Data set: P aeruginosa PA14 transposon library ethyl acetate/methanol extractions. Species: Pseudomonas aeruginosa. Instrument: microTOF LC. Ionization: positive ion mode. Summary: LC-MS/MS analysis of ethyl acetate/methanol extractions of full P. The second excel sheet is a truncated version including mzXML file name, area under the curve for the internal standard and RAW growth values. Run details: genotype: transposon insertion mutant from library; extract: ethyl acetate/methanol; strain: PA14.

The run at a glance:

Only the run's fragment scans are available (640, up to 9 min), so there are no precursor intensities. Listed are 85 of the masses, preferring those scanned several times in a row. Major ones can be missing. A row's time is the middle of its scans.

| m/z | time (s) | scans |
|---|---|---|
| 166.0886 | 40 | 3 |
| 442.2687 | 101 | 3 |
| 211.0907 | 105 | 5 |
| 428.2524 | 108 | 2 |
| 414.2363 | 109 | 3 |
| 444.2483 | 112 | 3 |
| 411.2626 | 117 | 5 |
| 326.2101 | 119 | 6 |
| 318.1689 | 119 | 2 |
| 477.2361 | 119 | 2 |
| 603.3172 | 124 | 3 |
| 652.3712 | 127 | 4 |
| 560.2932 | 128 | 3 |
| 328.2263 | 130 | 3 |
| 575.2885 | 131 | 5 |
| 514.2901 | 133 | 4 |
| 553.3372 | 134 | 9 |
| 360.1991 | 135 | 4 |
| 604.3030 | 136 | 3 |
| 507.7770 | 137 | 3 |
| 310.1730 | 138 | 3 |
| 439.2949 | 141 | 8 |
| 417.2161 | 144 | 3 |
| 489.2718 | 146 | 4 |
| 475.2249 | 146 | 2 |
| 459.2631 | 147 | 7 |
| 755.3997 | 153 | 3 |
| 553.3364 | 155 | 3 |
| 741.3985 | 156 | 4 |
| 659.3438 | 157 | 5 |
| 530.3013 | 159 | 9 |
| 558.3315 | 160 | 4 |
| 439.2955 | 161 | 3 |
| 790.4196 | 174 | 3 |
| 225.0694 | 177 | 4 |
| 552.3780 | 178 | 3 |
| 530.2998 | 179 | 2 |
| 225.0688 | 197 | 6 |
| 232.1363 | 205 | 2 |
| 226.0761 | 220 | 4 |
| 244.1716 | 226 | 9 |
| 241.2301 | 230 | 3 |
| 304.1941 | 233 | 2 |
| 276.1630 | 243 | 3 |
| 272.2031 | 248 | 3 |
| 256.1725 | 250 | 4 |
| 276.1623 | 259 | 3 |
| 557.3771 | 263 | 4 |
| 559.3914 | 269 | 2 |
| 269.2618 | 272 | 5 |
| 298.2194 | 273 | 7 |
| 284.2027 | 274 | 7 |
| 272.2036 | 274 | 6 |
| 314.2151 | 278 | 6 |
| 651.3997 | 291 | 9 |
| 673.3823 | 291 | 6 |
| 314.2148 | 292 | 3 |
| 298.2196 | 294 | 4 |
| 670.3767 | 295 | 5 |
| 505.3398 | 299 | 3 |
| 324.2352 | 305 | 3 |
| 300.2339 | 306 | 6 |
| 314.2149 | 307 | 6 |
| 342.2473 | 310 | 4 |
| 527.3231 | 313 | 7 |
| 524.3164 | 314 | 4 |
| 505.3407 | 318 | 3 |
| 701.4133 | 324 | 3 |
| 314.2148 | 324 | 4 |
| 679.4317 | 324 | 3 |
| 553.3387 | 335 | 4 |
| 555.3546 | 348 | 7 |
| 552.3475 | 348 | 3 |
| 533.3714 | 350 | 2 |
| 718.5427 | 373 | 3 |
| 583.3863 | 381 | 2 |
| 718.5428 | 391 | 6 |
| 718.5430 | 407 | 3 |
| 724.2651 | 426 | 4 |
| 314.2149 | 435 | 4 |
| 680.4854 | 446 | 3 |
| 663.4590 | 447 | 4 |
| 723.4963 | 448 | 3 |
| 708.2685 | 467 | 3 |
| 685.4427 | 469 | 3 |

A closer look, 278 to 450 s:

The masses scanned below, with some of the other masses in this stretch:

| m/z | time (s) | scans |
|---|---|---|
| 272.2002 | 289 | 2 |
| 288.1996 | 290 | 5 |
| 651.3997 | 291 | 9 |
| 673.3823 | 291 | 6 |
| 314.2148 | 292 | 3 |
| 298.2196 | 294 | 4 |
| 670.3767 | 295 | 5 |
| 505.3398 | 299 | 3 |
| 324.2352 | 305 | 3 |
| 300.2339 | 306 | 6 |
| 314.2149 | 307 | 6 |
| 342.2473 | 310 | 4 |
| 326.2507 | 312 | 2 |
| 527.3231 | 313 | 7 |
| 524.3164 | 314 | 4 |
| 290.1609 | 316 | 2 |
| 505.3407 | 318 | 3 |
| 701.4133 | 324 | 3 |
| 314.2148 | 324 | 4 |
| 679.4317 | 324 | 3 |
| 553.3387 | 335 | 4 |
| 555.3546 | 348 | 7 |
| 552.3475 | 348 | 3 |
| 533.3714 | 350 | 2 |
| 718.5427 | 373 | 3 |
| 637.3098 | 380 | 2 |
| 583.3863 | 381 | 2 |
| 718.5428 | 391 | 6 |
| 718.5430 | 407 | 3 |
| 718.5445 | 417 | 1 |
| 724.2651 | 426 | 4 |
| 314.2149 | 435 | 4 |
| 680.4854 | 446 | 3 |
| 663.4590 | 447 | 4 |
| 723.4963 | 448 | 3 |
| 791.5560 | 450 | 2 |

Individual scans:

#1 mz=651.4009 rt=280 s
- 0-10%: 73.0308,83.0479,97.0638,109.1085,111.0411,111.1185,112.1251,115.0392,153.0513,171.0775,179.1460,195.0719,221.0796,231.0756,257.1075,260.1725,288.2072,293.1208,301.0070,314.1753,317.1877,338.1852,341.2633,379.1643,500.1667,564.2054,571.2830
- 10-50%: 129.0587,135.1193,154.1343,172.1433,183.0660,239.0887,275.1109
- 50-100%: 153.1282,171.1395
C32H59O13+; most likely C32H58O13 as [M+H]+. No structure assigned. Class: Fatty Acyls.
Fragment ions:
83.0479 = C5H7O+
97.0638 = C6H9O+
111.1185 = C8H15+
115.0392 = C5H7O3+
153.1282 = C10H17O+
171.1395 = C10H19O2+
183.0660 = C9H11O4+
221.0796 = C12H13O4+
239.0887 = C12H15O5+
275.1109 = C12H19O7+
293.1208 = C12H21O8+
317.1877 = C23H25O+
379.1643 = C16H27O10+
Candidates for C32H58O13 [M+H]+, with the chance of each:
Rha-Rha-C10-C10, CCCCCCCC(CC(=O)O)OC(=O)CC(CCCCCCC)OC1OC(C)C(O)C(O)C1OC1OC(C)C(O)C(O)C1O: 50%
CCCCCCCC(CC(=O)O)OC(=O)CC(CCCCCCC)OC1OC(C)C(O)C(OC2OC(C)C(O)C(O)C2O)C1O: 8%
none of these: 42%

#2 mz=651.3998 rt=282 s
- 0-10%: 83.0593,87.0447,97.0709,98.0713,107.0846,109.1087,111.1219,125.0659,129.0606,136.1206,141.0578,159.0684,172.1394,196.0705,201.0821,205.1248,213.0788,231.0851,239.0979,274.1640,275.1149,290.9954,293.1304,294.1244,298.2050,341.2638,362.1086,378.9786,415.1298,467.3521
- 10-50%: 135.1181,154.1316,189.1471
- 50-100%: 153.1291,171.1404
C32H59O13+; most likely C32H58O13 as [M+H]+. No structure assigned. Class: Fatty Acyls.
Fragment ions:
135.1181 = C10H15+
153.1291 = C10H17O+
189.1471 = C10H21O3+
275.1149 = C12H19O7+
293.1304 = C23H17+
Candidates for C32H58O13 [M+H]+, with the chance of each:
Rha-Rha-C10-C10, CCCCCCCC(CC(=O)O)OC(=O)CC(CCCCCCC)OC1OC(C)C(O)C(O)C1OC1OC(C)C(O)C(O)C1O: 50%
CCCCCCCC(CC(=O)O)OC(=O)CC(CCCCCCC)OC1OC(C)C(O)C(OC2OC(C)C(O)C(O)C2O)C1O: 8%
none of these: 42%

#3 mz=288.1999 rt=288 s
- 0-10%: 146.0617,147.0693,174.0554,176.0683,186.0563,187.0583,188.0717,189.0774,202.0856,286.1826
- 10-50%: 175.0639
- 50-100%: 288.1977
Composition C18H26NO2+; not identified further. Class: Quinolines and derivatives.
Fragment ions:
146.0617 = C9H8NO+
188.0717 = C11H10NO2+
288.1977 = C18H26NO2+ (precursor)

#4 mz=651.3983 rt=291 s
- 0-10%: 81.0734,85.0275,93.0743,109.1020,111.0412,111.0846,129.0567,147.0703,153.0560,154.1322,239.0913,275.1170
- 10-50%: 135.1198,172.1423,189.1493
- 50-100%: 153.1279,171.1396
Composition C32H59O13+; not identified further. Class: Fatty Acyls.
Fragment ions:
85.0275 = C4H5O2+
109.1020 = C8H13+
153.0560 = C8H9O3+
153.1279 = C10H17O+
171.1396 = C10H19O2+
189.1493 = C10H21O3+
239.0913 = C12H15O5+

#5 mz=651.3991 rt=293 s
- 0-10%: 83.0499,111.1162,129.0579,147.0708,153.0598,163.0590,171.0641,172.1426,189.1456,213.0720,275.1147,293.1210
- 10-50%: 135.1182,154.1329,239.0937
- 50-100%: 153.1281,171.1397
Composition C32H59O13+; not identified further. Class: Fatty Acyls.
Fragment ions:
111.1162 = C8H15+
135.1182 = C10H15+
153.1281 = C10H17O+
171.0641 = C8H11O4+
171.1397 = C10H19O2+
239.0937 = C12H15O5+
293.1210 = C12H21O8+

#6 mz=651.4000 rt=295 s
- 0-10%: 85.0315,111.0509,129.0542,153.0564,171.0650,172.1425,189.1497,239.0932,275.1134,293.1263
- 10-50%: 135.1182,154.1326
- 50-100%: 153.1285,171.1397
Composition C32H59O13+; not identified further. Class: Fatty Acyls.
Fragment ions:
135.1182 = C10H15+
153.1285 = C10H17O+
171.0650 = C8H11O4+
171.1397 = C10H19O2+
189.1497 = C10H21O3+
239.0932 = C12H15O5+

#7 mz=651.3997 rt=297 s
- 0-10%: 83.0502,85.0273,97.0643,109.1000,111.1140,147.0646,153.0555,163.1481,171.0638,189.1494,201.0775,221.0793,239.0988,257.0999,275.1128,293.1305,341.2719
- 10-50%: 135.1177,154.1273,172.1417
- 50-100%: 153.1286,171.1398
Composition C32H59O13+; not identified further. Class: Fatty Acyls.
Fragment ions:
83.0502 = C5H7O+
85.0273 = C4H5O2+
97.0643 = C6H9O+
135.1177 = C10H15+
147.0646 = C6H11O4+
153.0555 = C8H9O3+
153.1286 = C10H17O+
171.1398 = C10H19O2+
189.1494 = C10H21O3+
201.0775 = C9H13O5+
257.0999 = C12H17O6+
293.1305 = C23H17+

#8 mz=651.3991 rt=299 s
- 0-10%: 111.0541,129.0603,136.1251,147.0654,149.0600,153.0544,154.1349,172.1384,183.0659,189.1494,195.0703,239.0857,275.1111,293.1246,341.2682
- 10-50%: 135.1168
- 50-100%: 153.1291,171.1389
Composition C32H59O13+; not identified further. Class: Fatty Acyls.
Fragment ions:
135.1168 = C10H15+
147.0654 = C6H11O4+
153.1291 = C10H17O+
171.1389 = C10H19O2+
183.0659 = C9H11O4+
189.1494 = C10H21O3+
239.0857 = C19H11+
275.1111 = C12H19O7+
293.1246 = C12H21O8+

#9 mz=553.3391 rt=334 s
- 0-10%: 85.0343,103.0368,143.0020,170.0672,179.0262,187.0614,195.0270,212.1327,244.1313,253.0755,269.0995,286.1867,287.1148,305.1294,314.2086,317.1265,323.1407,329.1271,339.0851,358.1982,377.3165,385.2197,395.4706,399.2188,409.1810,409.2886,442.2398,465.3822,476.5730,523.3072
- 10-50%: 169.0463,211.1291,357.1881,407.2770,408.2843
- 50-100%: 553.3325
C28H50NaO9+; most likely C28H50O9 as [M+Na]+. No structure assigned. Class: Fatty Acyls.
Fragment ions:
169.0463 = C6H10NaO4+
187.0614 = C8H11O5+
211.1291 = C10H20NaO3+
287.1148 = C13H19O7+
317.1265 = C14H21O8+
407.2770 = C22H40NaO5+
409.1810 = C19H30NaO8+
553.3325 = C28H50NaO9+ (precursor)
Candidates for C28H50O9 [M+Na]+, with the chance of each:
CCCCCCC=CCC(CC(=O)OC(CCCCCCC)CC(=O)O)OC1OC(C)C(O)C(O)C1O: 12%
CCCCCCCC=CC(CC(=O)O)OC(=O)CC(CCCCCCC)OC1OC(C)C(O)C(O)C1O (in silico): 11%
none of these: 77%

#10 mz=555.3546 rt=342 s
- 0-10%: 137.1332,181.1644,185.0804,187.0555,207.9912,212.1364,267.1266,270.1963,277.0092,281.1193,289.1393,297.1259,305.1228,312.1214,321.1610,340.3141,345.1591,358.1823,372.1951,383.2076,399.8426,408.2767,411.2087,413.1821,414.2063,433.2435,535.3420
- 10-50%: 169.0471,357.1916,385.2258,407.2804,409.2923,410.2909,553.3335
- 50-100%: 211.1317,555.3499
C28H52NaO9+; most likely C28H52O9 as [M+Na]+. No structure assigned. Class: Fatty Acyls.
Fragment ions:
137.1332 = C10H17+
169.0471 = C6H10NaO4+
383.2076 = C18H32NaO7+
385.2258 = C20H33O7+
407.2804 = C22H40NaO5+
409.2923 = C22H42NaO5+
413.1821 = C18H30NaO9+
555.3499 = C28H52NaO9+ (precursor)
Candidates for C28H52O9 [M+Na]+, with the chance of each:
CCCCCCCCCC(CC(=O)O)OC(=O)CC(CCCCCCC)OC1OC(C)C(O)C(O)C1O: 44%
CCCCCCCCCC(CC(=O)OC(CCCCCCC)CC(=O)O)OC1OC(C)C(O)C(O)C1O: 11%
none of these: 45%

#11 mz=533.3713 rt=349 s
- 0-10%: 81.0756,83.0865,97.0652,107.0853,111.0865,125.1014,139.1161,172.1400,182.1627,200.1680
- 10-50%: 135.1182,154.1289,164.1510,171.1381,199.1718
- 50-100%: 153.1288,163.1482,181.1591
Appears at about the same time as scan 10, and the two masses fit one molecule, C28H52O9, as [M+Na]+ there and [M+H]+ here. [M+H]+ of C28H52O9; a weak lead is CCCCCCCCCC(CC(=O)OC(CCCCCCC)CC(=O)O)OC1OC(C)C(O)C(O)C1O or something close to it. Class: Fatty Acyls.
Fragment ions:
83.0865 = C6H11+
97.0652 = C6H9O+
107.0853 = C8H11+
135.1182 = C10H15+
153.1288 = C10H17O+
163.1482 = C12H19+
171.1381 = C10H19O2+
181.1591 = C12H21O+
Candidates for C28H52O9 [M+H]+, with the chance of each:
CCCCCCCCCC(CC(=O)OC(CCCCCCC)CC(=O)O)OC1OC(C)C(O)C(O)C1O: 26%
CCCCCCCCCC(CC(=O)O)OC(=O)CC(CCCCCCC)OC1OC(C)C(O)C(O)C1O: 18%
none of these: 56%

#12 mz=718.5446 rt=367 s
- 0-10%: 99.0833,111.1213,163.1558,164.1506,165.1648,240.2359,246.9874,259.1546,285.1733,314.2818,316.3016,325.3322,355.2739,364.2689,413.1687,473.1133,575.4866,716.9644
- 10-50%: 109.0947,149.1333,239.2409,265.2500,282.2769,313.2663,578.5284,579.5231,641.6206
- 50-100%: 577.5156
Composition C39H77NO8P+; not identified further. Class: Glycerophospholipids.
Fragment ions:
149.1333 = C11H17+
165.1648 = C12H21+
259.1546 = C13H23O5+
265.2500 = C18H33O+
282.2769 = C18H36NO+
316.3016 = C22H38N+
577.5156 = C37H69O4+
578.5284 = C33H73NO4P+

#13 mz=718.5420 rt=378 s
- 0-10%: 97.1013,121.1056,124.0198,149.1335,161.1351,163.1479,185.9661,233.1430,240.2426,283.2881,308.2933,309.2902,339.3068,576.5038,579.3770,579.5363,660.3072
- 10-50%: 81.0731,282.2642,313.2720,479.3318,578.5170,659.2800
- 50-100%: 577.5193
C39H77NO8P+; most likely C39H76NO8P as [M+H]+. No structure assigned. Class: Glycerophospholipids.
Fragment ions:
97.1013 = C7H13+
149.1335 = C11H17+
163.1479 = C12H19+
308.2933 = C20H38NO+
313.2720 = C19H37O3+
339.3068 = C25H39+
577.5193 = C37H69O4+
578.5170 = C36H68NO4+
579.5363 = C37H71O4+

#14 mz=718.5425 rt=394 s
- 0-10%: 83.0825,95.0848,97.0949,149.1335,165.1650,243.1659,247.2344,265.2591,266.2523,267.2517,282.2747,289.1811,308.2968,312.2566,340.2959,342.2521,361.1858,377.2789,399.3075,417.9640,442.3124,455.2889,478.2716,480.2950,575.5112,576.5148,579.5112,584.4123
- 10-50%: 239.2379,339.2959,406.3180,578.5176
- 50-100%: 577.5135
Composition C39H77NO8P+; not identified further. Class: Glycerophospholipids.
Fragment ions:
95.0848 = C7H11+
149.1335 = C11H17+
165.1650 = C12H21+
239.2379 = C16H31O+
289.1811 = C18H25O3+
308.2968 = C20H38NO+
377.2789 = C20H42O4P+
579.5112 = C33H72O5P+

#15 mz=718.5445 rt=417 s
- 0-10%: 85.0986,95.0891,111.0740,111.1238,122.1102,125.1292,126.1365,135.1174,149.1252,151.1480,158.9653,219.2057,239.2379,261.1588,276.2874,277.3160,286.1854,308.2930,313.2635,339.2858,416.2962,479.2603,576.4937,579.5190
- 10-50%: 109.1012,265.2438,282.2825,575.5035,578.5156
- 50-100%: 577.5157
Composition C39H77NO8P+; not identified further. Class: Glycerophospholipids.
Fragment ions:
109.1012 = C8H13+
135.1174 = C10H15+
151.1480 = C11H19+
239.2379 = C16H31O+
261.1588 = C13H26O3P+
308.2930 = C20H38NO+
339.2858 = C21H39O3+
575.5035 = C37H67O4+
577.5157 = C37H69O4+
578.5156 = C36H68NO4+

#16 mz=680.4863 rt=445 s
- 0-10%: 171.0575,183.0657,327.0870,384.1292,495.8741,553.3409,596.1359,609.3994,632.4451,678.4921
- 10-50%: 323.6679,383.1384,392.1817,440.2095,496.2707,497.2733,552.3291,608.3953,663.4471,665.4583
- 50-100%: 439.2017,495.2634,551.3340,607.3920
Composition C42H67NO4P+; not identified further. Class: Organic phosphoric acids and derivatives.
Fragment ions:
383.1384 = C22H24O4P+
439.2017 = C26H32O4P+
495.2634 = C30H40O4P+
551.3340 = C34H48O4P+
552.3291 = C33H47NO4P+
607.3920 = C38H56O4P+ loss of C4H11N
663.4471 = C42H64O4P+ loss of NH3

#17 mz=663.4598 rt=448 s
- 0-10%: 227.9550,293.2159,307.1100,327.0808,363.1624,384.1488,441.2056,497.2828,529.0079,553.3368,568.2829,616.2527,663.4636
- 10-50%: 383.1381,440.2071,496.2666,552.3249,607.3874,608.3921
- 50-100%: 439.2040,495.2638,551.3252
Likely Tris(2,4-di-tert-butylphenyl)phosphate, CC(C)(C)c1ccc(OP(=O)(Oc2ccc(C(C)(C)C)cc2C(C)(C)C)Oc2ccc(C(C)(C)C)cc2C(C)(C)C)c(C(C)(C)C)c1 (C42H63O4P, [M+H]+). Class: Organic phosphoric acids and derivatives.
Fragment ions:
383.1381 = C22H24O4P+
439.2040 = C26H32O4P+
495.2638 = C30H40O4P+
551.3252 = C34H48O4P+
607.3874 = C38H56O4P+ loss of C4H8
Candidates for C42H63O4P [M+H]+, with the chance of each:
Tris(2,4-di-tert-butylphenyl)phosphate, CC(C)(C)c1ccc(OP(=O)(Oc2ccc(C(C)(C)C)cc2C(C)(C)C)Oc2ccc(C(C)(C)C)cc2C(C)(C)C)c(C(C)(C)C)c1: 85%
none of these: 15%

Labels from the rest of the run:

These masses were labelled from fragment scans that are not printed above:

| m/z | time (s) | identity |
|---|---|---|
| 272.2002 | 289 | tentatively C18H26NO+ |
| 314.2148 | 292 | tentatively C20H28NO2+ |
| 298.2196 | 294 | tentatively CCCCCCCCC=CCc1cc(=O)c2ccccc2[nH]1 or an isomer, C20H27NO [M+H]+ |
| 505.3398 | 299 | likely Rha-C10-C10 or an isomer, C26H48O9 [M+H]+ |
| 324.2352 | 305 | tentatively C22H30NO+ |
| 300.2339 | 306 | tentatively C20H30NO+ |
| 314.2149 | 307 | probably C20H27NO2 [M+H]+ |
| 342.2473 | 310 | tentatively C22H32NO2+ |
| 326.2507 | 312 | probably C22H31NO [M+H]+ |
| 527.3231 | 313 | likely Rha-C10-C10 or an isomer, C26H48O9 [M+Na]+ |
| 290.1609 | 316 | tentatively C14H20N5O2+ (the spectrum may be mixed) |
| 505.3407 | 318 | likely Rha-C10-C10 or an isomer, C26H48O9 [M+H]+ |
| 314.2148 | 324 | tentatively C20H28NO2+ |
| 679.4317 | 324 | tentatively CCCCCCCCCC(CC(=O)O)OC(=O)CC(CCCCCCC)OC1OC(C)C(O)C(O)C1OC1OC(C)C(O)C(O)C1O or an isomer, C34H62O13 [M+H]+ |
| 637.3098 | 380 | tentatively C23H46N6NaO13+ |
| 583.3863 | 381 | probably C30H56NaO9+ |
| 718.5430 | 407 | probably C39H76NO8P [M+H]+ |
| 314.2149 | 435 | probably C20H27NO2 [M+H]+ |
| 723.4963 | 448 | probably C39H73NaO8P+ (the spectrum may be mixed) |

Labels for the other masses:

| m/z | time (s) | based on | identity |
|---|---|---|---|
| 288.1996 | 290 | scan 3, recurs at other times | C18H26NO2+ (perhaps background, or a peak's tail) |
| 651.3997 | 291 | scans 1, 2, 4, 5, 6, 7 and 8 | probably C32H58O13 [M+H]+ |
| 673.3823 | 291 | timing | probably [M+Na]+ of the molecule that gives 651.3997 (C32H58O13) |
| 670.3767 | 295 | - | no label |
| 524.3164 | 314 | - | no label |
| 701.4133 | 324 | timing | probably [M+Na]+ of the molecule that gives 679.4317 (C34H62O13) |
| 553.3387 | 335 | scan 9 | probably C28H50O9 [M+Na]+ |
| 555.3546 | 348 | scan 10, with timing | probably [M+Na]+ of the molecule that gives 533.3714 (C28H52O9) |
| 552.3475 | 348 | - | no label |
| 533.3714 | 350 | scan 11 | tentatively CCCCCCCCCC(CC(=O)OC(CCCCCCC)CC(=O)O)OC1OC(C)C(O)C(O)C1O or an isomer, C28H52O9 [M+H]+ |
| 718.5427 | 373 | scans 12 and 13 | probably C39H76NO8P [M+H]+ |
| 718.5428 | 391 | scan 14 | C39H77NO8P+ |
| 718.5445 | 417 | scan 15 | C39H77NO8P+ |
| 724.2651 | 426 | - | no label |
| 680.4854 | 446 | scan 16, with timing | probably [M+NH4]+ of the molecule that gives 663.4590 (likely Tris(2,4-di-tert-butylphenyl)phosphate), usually a lab contaminant |
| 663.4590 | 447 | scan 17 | likely Tris(2,4-di-tert-butylphenyl)phosphate, C42H63O4P [M+H]+, usually a lab contaminant |
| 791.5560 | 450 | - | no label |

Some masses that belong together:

- At 291 s, 2 masses probably come from one molecule, C32H58O13: 651.3997 [M+H]+ and 673.3823 [M+Na]+.
- At 324 s, 2 masses probably come from one molecule, tentatively CCCCCCCCCC(CC(=O)O)OC(=O)CC(CCCCCCC)OC1OC(C)C(O)C(O)C1OC1OC(C)C(O)C(O)C1O or an isomer (C34H62O13): 679.4317 [M+H]+ and 701.4133 [M+Na]+.
- At 350 s, 2 masses probably come from one molecule, tentatively CCCCCCCCCC(CC(=O)OC(CCCCCCC)CC(=O)O)OC1OC(C)C(O)C(O)C1O or an isomer (C28H52O9): 533.3714 [M+H]+ and 555.3546 [M+Na]+.
- At 447 s, 2 masses probably come from one molecule, likely Tris(2,4-di-tert-butylphenyl)phosphate (C42H63O4P), usually a lab contaminant: 663.4590 [M+H]+ and 680.4854 [M+NH4]+.